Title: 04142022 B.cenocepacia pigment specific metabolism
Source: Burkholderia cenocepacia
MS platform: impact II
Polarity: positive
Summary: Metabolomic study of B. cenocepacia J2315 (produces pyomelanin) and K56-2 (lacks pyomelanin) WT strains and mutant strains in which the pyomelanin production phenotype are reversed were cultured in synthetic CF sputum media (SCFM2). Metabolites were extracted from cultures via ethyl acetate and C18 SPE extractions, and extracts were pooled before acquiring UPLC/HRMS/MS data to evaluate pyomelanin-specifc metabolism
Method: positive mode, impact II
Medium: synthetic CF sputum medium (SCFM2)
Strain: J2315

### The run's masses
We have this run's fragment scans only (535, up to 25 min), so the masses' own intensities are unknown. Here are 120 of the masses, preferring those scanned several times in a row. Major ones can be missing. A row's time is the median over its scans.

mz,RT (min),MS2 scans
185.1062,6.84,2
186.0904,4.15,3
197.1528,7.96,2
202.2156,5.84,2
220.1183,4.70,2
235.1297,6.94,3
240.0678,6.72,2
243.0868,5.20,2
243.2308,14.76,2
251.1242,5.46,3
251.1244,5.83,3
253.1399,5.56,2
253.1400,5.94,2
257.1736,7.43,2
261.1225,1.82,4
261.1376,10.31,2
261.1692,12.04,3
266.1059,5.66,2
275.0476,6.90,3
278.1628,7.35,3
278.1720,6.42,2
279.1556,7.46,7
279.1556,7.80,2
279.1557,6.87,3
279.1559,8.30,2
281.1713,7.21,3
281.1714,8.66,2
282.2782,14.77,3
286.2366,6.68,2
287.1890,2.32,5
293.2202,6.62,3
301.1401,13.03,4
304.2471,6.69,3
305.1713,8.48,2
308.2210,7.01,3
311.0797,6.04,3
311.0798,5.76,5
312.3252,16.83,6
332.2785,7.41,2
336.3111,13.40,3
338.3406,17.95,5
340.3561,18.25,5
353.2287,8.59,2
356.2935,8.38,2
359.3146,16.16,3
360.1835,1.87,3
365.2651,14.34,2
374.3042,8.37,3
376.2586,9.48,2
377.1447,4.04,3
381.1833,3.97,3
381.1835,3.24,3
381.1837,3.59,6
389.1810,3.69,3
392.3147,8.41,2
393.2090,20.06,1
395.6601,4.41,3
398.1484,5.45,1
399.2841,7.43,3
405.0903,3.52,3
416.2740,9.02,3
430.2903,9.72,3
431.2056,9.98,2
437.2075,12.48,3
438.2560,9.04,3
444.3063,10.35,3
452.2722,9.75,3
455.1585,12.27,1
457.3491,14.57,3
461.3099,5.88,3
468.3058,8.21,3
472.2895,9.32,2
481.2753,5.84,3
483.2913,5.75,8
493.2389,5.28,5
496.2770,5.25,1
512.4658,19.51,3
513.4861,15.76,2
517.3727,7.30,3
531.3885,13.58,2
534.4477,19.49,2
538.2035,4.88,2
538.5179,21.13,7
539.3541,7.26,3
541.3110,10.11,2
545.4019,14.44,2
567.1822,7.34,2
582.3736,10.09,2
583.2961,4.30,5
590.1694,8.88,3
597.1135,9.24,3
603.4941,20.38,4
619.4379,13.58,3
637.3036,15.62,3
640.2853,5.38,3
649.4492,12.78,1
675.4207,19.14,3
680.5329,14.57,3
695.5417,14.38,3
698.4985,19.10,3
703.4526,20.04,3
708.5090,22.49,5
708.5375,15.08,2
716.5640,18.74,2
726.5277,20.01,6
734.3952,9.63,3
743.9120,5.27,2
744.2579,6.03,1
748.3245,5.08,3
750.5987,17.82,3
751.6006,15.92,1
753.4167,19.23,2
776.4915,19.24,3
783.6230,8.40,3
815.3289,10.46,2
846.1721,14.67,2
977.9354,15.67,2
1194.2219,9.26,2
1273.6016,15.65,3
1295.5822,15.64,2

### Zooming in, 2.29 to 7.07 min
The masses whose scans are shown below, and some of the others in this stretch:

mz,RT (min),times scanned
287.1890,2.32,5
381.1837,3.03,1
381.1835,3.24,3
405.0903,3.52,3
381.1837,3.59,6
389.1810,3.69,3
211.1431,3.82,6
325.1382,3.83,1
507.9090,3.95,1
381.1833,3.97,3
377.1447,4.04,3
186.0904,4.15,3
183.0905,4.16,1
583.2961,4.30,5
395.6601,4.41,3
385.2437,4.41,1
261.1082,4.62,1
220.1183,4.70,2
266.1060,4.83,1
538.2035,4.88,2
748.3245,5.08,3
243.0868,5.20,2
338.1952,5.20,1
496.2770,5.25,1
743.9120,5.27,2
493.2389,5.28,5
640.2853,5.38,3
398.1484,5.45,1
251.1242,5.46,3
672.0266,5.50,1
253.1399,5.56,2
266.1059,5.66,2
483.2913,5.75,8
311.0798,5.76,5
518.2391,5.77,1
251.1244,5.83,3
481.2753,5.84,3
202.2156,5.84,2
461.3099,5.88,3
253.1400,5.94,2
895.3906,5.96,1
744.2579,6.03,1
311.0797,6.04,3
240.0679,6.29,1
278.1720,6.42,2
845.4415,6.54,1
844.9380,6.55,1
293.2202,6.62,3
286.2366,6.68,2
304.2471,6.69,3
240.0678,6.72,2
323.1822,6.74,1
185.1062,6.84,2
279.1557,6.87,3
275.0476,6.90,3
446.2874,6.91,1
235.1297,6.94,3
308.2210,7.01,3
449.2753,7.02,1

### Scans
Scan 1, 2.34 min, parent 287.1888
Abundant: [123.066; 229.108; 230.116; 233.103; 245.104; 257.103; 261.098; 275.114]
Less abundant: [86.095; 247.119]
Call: Low-mass fragments fit 86.095 C5H12N+. No formula scored well. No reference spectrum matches.

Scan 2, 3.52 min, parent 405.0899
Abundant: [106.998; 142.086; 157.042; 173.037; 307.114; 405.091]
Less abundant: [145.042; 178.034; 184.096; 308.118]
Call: The ion is C12H26N2O7PS2+. Estimated probability 0.99.
Assigned peaks: 142.086 = C7H12NO2+; 145.042 = C5H9N2OS+; 157.042 = C6H9N2OS+; 173.037 = C6H9N2O2S+; 184.096 = C9H14NO3+; 405.091 = precursor

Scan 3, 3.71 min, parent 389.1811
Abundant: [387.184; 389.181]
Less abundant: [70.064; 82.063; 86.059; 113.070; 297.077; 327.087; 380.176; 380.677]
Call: Low-mass fragments fit 113.070 C5H9N2O+. No formula scored well. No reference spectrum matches.

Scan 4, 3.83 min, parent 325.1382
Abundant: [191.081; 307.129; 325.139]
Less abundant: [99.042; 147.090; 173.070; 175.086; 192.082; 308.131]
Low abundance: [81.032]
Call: [M+H]+ of C15H20N2O6, probably Quinoxalinedione + 2Methyl +, Cc1cc2[nH]c(=O)c(=O)n(CC(O)C(O)C(O)CO)c2cc1C. Estimated probability 0.78. Class: Diazanaphthalenes.
Assigned peaks: 81.032 = C5H5O+; 99.042 = C5H7O2+; 147.090 = C9H11N2+ (C6H10O6 lost); 173.070 = C10H9N2O+ (C5H12O5 lost); 175.086 = C10H11N2O+ (C5H10O5 lost); 191.081 = C10H11N2O2+ (piece *n1c(=O)c(=O)[nH]c2cc(C)c(C)cc21); 325.139 = precursor
Candidates for C15H20N2O6 [M+H]+, with the chance of each: Quinoxalinedione + 2Methyl +, Cc1cc2[nH]c(=O)c(=O)n(CC(O)C(O)C(O)CO)c2cc1C: 78%; Cc1cc2[nH]c(=O)c(=O)[nH]c2c(CC(O)C(O)C(O)CO)c1C: 5%; something else: 17%

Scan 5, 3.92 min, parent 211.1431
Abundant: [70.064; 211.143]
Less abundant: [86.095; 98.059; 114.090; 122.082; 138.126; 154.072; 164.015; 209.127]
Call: The ion is C11H19N2O2+. Estimated probability 0.99. Class: Carboxylic acids and derivatives.
Assigned peaks: 86.095 = C5H12N+ (C6H7NO2 lost); 98.059 = C5H8NO+ (C6H11NO lost); 114.090 = C6H12NO+ (C5H7NO lost); 122.082 = C7H10N2+•; 138.126 = C9H16N+ (C2H3NO2 lost); 154.072 = C7H10N2O2+•; 211.143 = precursor

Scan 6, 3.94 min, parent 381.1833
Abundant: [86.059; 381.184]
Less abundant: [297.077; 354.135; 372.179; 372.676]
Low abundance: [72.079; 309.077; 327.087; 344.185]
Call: No formula scored well. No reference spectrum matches.

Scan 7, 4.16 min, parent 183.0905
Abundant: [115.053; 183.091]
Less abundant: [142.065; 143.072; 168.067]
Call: Tentatively Harman, Cc1nccc2c1[nH]c1ccccc12 (C12H10N2, [M+H]+). Estimated probability 0.52.
Assigned peaks: 115.053 = C9H7+ (C3H4N2 lost); 142.065 = C10H8N+ (C2H3N lost); 143.072 = C10H9N+•; 168.067 = C11H8N2+•; 183.091 = precursor
Candidates for C12H10N2 [M+H]+, with the chance of each: Harman, Cc1nccc2c1[nH]c1ccccc12: 52%; 2-methyl-1H-perimidine, CC1=Nc2cccc3cccc(c23)N1: 24%; 2-methyl-1H-benzo[f]benzimidazole, Cc1nc2cc3ccccc3cc2[nH]1: 8%; 2-methyl-3H-benzo[e]benzimidazole, Cc1nc2c(ccc3ccccc32)[nH]1: 6%; something else: 10%

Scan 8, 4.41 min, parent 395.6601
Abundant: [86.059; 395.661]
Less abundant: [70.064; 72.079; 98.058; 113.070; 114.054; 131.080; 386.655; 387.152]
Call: Low-mass fragments fit 114.054 C5H8NO2+, 113.070 C5H9N2O+, 86.059 C4H8NO+. No formula scored well. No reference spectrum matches.

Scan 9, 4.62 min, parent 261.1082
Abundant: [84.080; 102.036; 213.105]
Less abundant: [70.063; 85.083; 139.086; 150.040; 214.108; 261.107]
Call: Mass differences fit CH4S to 213.105. Low-mass fragments fit 139.086 C7H11N2O+, 84.080 C5H10N+. No formula scored well. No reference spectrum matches.

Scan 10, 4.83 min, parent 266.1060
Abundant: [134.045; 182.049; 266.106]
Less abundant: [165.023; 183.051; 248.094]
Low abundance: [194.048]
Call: [M+H]+ of C11H15N5OS, probably CSc1nc(NCC=C(C)CO)c2[nH]cnc2n1. Estimated probability 0.73. Class: Imidazopyrimidines.
Assigned peaks: 134.045 = C5H4N5+ (C6H12OS lost); 165.023 = C6H5N4S+ (piece *c1nc(SC)nc2nc[nH]c12); 182.049 = C6H8N5S+ (piece *Nc1nc(SC)nc2nc[nH]c12); 194.048 = C7H8N5S+ (piece *CNc1nc(SC)nc2nc[nH]c12); 248.094 = C11H14N5S+ (H2O lost); 266.106 = precursor
Candidates for C11H15N5OS [M+H]+, with the chance of each: CSc1nc(NCC=C(C)CO)c2[nH]cnc2n1: 73%; something else: 27%

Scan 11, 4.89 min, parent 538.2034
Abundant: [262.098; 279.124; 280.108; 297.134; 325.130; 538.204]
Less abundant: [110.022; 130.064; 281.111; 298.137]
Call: Low-mass fragments fit 130.064 C9H8N+, 110.022 C5H4NO2+. No formula scored well. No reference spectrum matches.

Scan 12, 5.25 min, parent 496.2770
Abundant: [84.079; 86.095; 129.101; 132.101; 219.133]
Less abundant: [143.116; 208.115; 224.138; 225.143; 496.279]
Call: Low-mass fragments fit 132.101 C6H14NO2+, 129.101 C6H13N2O+, 86.095 C5H12N+. No formula scored well. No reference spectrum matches.

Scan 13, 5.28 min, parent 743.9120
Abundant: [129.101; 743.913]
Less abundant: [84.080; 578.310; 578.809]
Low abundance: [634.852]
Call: Low-mass fragments fit 129.101 C6H13N2O+, 84.080 C5H10N+. No formula scored well. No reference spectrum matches.

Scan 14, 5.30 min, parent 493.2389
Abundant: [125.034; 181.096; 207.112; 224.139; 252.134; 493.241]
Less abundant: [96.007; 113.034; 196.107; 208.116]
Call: Tentative composition C22H33N6O7+. Estimated probability 0.54.
Assigned peaks: 96.007 = C4H2NO2+; 113.034 = C4H5N2O2+; 125.034 = C5H5N2O2+; 181.096 = C9H13N2O2+; 196.107 = C9H14N3O2+; 207.112 = C11H15N2O2+; 224.139 = C13H20O3+•; 252.134 = C14H20O4+•; 493.241 = precursor

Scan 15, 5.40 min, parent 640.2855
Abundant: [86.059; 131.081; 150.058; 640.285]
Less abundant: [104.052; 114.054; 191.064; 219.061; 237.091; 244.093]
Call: Low-mass fragments fit 131.081 C5H11N2O2+, 114.054 C5H8NO2+. No formula scored well. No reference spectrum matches.

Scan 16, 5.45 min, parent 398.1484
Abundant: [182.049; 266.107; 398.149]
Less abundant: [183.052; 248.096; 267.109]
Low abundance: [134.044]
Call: Tentatively 2-Methylthioribosyl-trans-zeatin, CSc1nc(NCC=C(C)CO)c2ncn(C3OC(CO)C(O)C3O)c2n1 (C16H23N5O5S, [M+H]+). Estimated probability 0.70.
Assigned peaks: 182.049 = C6H8N5S+; 266.107 = C13H18N2O2S+•; 398.149 = precursor
Candidates for C16H23N5O5S [M+H]+, with the chance of each: 2-Methylthioribosyl-trans-zeatin, CSc1nc(NCC=C(C)CO)c2ncn(C3OC(CO)C(O)C3O)c2n1: 70%; something else: 30%

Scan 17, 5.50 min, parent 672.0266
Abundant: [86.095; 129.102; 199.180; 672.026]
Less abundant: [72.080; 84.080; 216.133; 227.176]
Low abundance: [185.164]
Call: Low-mass fragments fit 129.102 C6H13N2O+, 86.095 C5H12N+, 84.080 C5H10N+, 72.080 C4H10N+. No formula scored well. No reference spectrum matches.

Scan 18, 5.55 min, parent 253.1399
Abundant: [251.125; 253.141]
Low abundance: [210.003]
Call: Ion C12H22NaO4+, likely [M+Na]+ of C12H22O4; structure open.

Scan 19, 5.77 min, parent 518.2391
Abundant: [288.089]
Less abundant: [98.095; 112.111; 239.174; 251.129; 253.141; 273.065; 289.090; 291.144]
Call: Low-mass fragments fit 112.111 C7H14N+, 98.095 C6H12N+. No formula scored well. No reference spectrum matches.

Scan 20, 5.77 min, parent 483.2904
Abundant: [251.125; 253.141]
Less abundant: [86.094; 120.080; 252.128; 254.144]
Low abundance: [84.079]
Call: The ion is C24H44NaO8+.

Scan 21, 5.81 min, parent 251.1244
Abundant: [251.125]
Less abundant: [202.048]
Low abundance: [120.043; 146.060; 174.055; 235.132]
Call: Tentative composition C12H20NaO4+. Another ion of the same compound would help confirm this.

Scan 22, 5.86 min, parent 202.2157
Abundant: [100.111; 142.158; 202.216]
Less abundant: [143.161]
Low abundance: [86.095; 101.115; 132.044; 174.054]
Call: Ion C12H28NO+, likely [M+H]+ of C12H27NO; structure open. Estimated probability 0.96. Class: Organonitrogen compounds.
Assigned peaks: 86.095 = C5H12N+ (C7H16O lost); 100.111 = C6H14N+ (C6H14O lost); 142.158 = C9H20N+ (C3H8O lost); 202.216 = precursor
Candidates for C12H27NO [M+H]+, with the chance of each: 4-(dibutylamino)butan-2-ol, CCCCN(CCCC)CCC(C)O (in silico): 11%; something else: 89%

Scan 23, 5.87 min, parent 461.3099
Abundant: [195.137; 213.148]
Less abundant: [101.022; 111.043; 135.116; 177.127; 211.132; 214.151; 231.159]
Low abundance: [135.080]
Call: The ion is C24H45O8+.

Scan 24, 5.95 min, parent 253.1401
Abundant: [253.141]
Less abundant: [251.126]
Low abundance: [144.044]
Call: The ion is C12H22NaO4+. A better scan would help confirm this.

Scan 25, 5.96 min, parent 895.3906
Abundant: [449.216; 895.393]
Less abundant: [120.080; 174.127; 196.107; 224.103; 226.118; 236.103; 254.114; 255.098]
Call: Low-mass fragments fit 120.080 C8H10N+. No formula scored well. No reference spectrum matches.

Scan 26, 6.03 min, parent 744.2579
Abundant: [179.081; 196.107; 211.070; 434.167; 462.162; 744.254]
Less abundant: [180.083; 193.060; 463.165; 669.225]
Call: Mass differences fit C2H5NO2 to 669.225. No formula scored well. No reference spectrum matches.

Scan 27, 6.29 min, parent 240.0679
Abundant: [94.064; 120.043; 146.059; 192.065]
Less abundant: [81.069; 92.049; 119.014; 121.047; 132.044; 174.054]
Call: Tentatively Thiobutacin, CSC(CC(=O)c1ccccc1N)C(=O)O (C11H13NO3S, [M+H]+). Estimated probability 0.68.
Assigned peaks: 81.069 = C6H9+ (C5H5NO3S lost); 92.049 = C6H6N+ (C5H8O3S lost); 94.064 = C6H8N+ (C5H6O3S lost); 120.043 = C7H6NO+ (C4H8O2S lost); 132.044 = C8H6NO+ (C3H8O2S lost); 146.059 = C9H8NO+ (C2H6O2S lost); 174.054 = C10H8NO2+; 192.065 = C10H10NO3+ (CH4S lost)
Candidates for C11H13NO3S [M+H]+, with the chance of each: Thiobutacin, CSC(CC(=O)c1ccccc1N)C(=O)O: 68%; 4-anilino-2-methylsulfanyl-4-oxobutanoic acid, CSC(CC(=O)Nc1ccccc1)C(=O)O: 6%; something else: 26%

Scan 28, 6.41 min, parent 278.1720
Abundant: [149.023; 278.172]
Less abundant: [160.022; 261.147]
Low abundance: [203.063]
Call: Tentative composition C14H25NNaO3+. A better scan would help confirm this.

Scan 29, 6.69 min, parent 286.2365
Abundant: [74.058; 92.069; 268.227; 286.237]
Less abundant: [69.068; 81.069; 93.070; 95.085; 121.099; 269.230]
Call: Ion C16H32NO3+, likely [M+H]+ of C16H31NO3; structure open.

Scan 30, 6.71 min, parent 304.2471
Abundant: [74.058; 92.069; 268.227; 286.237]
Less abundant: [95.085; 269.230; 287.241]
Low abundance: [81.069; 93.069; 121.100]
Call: The ion is C16H34NO4+. Another ion of the same compound would help confirm this.

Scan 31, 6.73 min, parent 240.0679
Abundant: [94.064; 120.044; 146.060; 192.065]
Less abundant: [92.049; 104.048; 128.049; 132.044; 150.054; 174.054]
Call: Tentatively Thiobutacin, CSC(CC(=O)c1ccccc1N)C(=O)O (C11H13NO3S, [M+H]+). Estimated probability 0.69.
Assigned peaks: 92.049 = C6H6N+ (C5H8O3S lost); 94.064 = C6H8N+ (C5H6O3S lost); 104.048 = C7H6N+ (C4H8O3S lost); 120.044 = C7H6NO+ (C4H8O2S lost); 128.049 = C9H6N+; 132.044 = C8H6NO+ (C3H8O2S lost); 146.060 = C9H8NO+ (C2H6O2S lost); 150.054 = C8H8NO2+ (C3H6OS lost); 174.054 = C10H8NO2+; 192.065 = C10H10NO3+ (CH4S lost)
Candidates for C11H13NO3S [M+H]+, with the chance of each: Thiobutacin, CSC(CC(=O)c1ccccc1N)C(=O)O: 69%; 4-anilino-2-methylsulfanyl-4-oxobutanoic acid, CSC(CC(=O)Nc1ccccc1)C(=O)O: 6%; something else: 25%

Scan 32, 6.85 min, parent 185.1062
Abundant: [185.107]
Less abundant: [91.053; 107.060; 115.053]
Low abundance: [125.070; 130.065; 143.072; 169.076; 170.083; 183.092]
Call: Ion C12H13N2+, likely [M+H]+ of C12H12N2; structure open. Estimated probability 0.98.
Assigned peaks: 91.053 = C7H7+ (C5H6N2 lost); 107.060 = C6H7N2+ (C6H6 lost); 115.053 = C9H7+ (C3H6N2 lost); 143.072 = C10H9N+•; 170.083 = C11H10N2+•; 185.107 = precursor
Candidates for C12H12N2 [M+H]+, with the chance of each: 2-benzyl-5-methylpyrazine, Cc1cnc(Cc2ccccc2)cn1: 20%; 2-benzyl-3-methylpyrazine, Cc1nccnc1Cc1ccccc1: 16%; 2-benzyl-6-methylpyrazine, Cc1cncc(Cc2ccccc2)n1: 3%; something else: 61%

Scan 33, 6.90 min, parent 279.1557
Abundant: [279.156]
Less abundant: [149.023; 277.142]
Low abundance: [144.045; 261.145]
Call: Tentative composition C14H24NaO4+.

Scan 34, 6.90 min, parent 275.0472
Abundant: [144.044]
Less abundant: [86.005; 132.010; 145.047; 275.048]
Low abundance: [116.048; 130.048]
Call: Ion C13H11N2O3S+, likely [M+H]+ of C13H10N2O3S; structure open. Estimated probability 0.98.
Assigned peaks: 86.005 = C3H4NS+ (C10H7NO3 lost); 116.048 = C8H6N+ (C5H5NO3S lost); 132.010 = C4H6NO2S+ (C9H5NO lost); 144.044 = C9H6NO+ (C4H5NO2S lost); 275.048 = precursor
Candidates for C13H10N2O3S [M+H]+, with the chance of each: Indolokine A4, O=C(C1=NC(C(=O)O)CS1)c1c[nH]c2ccccc12: 49%; something else: 51%

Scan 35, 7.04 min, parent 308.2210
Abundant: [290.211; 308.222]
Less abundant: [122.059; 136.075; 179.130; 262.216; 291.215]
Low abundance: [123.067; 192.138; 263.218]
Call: Tentative composition C18H30NO3+. This spectrum alone may not be enough to confirm it.

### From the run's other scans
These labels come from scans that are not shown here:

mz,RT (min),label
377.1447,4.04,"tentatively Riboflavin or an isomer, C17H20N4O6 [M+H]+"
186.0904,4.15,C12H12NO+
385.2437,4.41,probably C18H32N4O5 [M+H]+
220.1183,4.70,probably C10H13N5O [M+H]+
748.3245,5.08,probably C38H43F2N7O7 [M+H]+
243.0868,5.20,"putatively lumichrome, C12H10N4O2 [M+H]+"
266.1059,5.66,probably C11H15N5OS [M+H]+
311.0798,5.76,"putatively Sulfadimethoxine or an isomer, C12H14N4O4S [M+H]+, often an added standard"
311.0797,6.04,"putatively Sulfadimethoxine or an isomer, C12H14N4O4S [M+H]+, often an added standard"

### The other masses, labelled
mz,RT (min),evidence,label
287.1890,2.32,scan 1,not assigned
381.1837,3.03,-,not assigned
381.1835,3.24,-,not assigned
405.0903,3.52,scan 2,C12H26N2O7PS2+
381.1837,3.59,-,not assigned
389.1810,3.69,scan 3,not assigned
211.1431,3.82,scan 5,C11H19N2O2+
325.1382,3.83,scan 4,"likely Quinoxalinedione + 2Methyl +, C15H20N2O6 [M+H]+"
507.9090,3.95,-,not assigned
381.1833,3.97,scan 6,not assigned
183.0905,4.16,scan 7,"tentatively Harman, C12H10N2 [M+H]+"
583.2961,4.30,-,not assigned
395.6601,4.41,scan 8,not assigned
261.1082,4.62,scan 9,not assigned
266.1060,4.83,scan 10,"likely CSc1nc(NCC=C(C)CO)c2[nH]cnc2n1, C11H15N5OS [M+H]+"
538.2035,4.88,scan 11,not assigned
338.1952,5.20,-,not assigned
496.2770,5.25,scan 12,not assigned
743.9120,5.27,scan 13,not assigned
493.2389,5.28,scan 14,tentatively C22H33N6O7+
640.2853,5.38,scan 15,not assigned
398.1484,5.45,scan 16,"tentatively 2-Methylthioribosyl-trans-zeatin, C16H23N5O5S [M+H]+"
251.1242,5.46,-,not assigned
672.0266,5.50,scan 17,not assigned
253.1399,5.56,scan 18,probably C12H22O4 [M+Na]+
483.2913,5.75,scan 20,probably C24H44NaO8+
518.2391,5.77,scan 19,not assigned
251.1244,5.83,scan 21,tentatively C12H20NaO4+
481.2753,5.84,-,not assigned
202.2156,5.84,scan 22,probably C12H27NO [M+H]+
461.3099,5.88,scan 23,probably C24H45O8+
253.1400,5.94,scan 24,probably C12H22NaO4+
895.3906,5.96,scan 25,not assigned
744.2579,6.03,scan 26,not assigned
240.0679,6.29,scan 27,"tentatively Thiobutacin, C11H13NO3S [M+H]+"
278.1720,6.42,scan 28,tentatively C14H25NNaO3+
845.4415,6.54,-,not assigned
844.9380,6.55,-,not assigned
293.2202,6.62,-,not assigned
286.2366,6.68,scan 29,probably C16H31NO3 [M+H]+
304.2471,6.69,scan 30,probably C16H34NO4+
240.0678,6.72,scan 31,"tentatively Thiobutacin, C11H13NO3S [M+H]+"
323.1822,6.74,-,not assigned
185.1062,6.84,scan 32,probably C12H12N2 [M+H]+
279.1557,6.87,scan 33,tentatively C14H24NaO4+
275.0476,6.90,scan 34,probably C13H10N2O3S [M+H]+
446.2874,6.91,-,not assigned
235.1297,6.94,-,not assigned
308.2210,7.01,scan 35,tentatively C18H30NO3+
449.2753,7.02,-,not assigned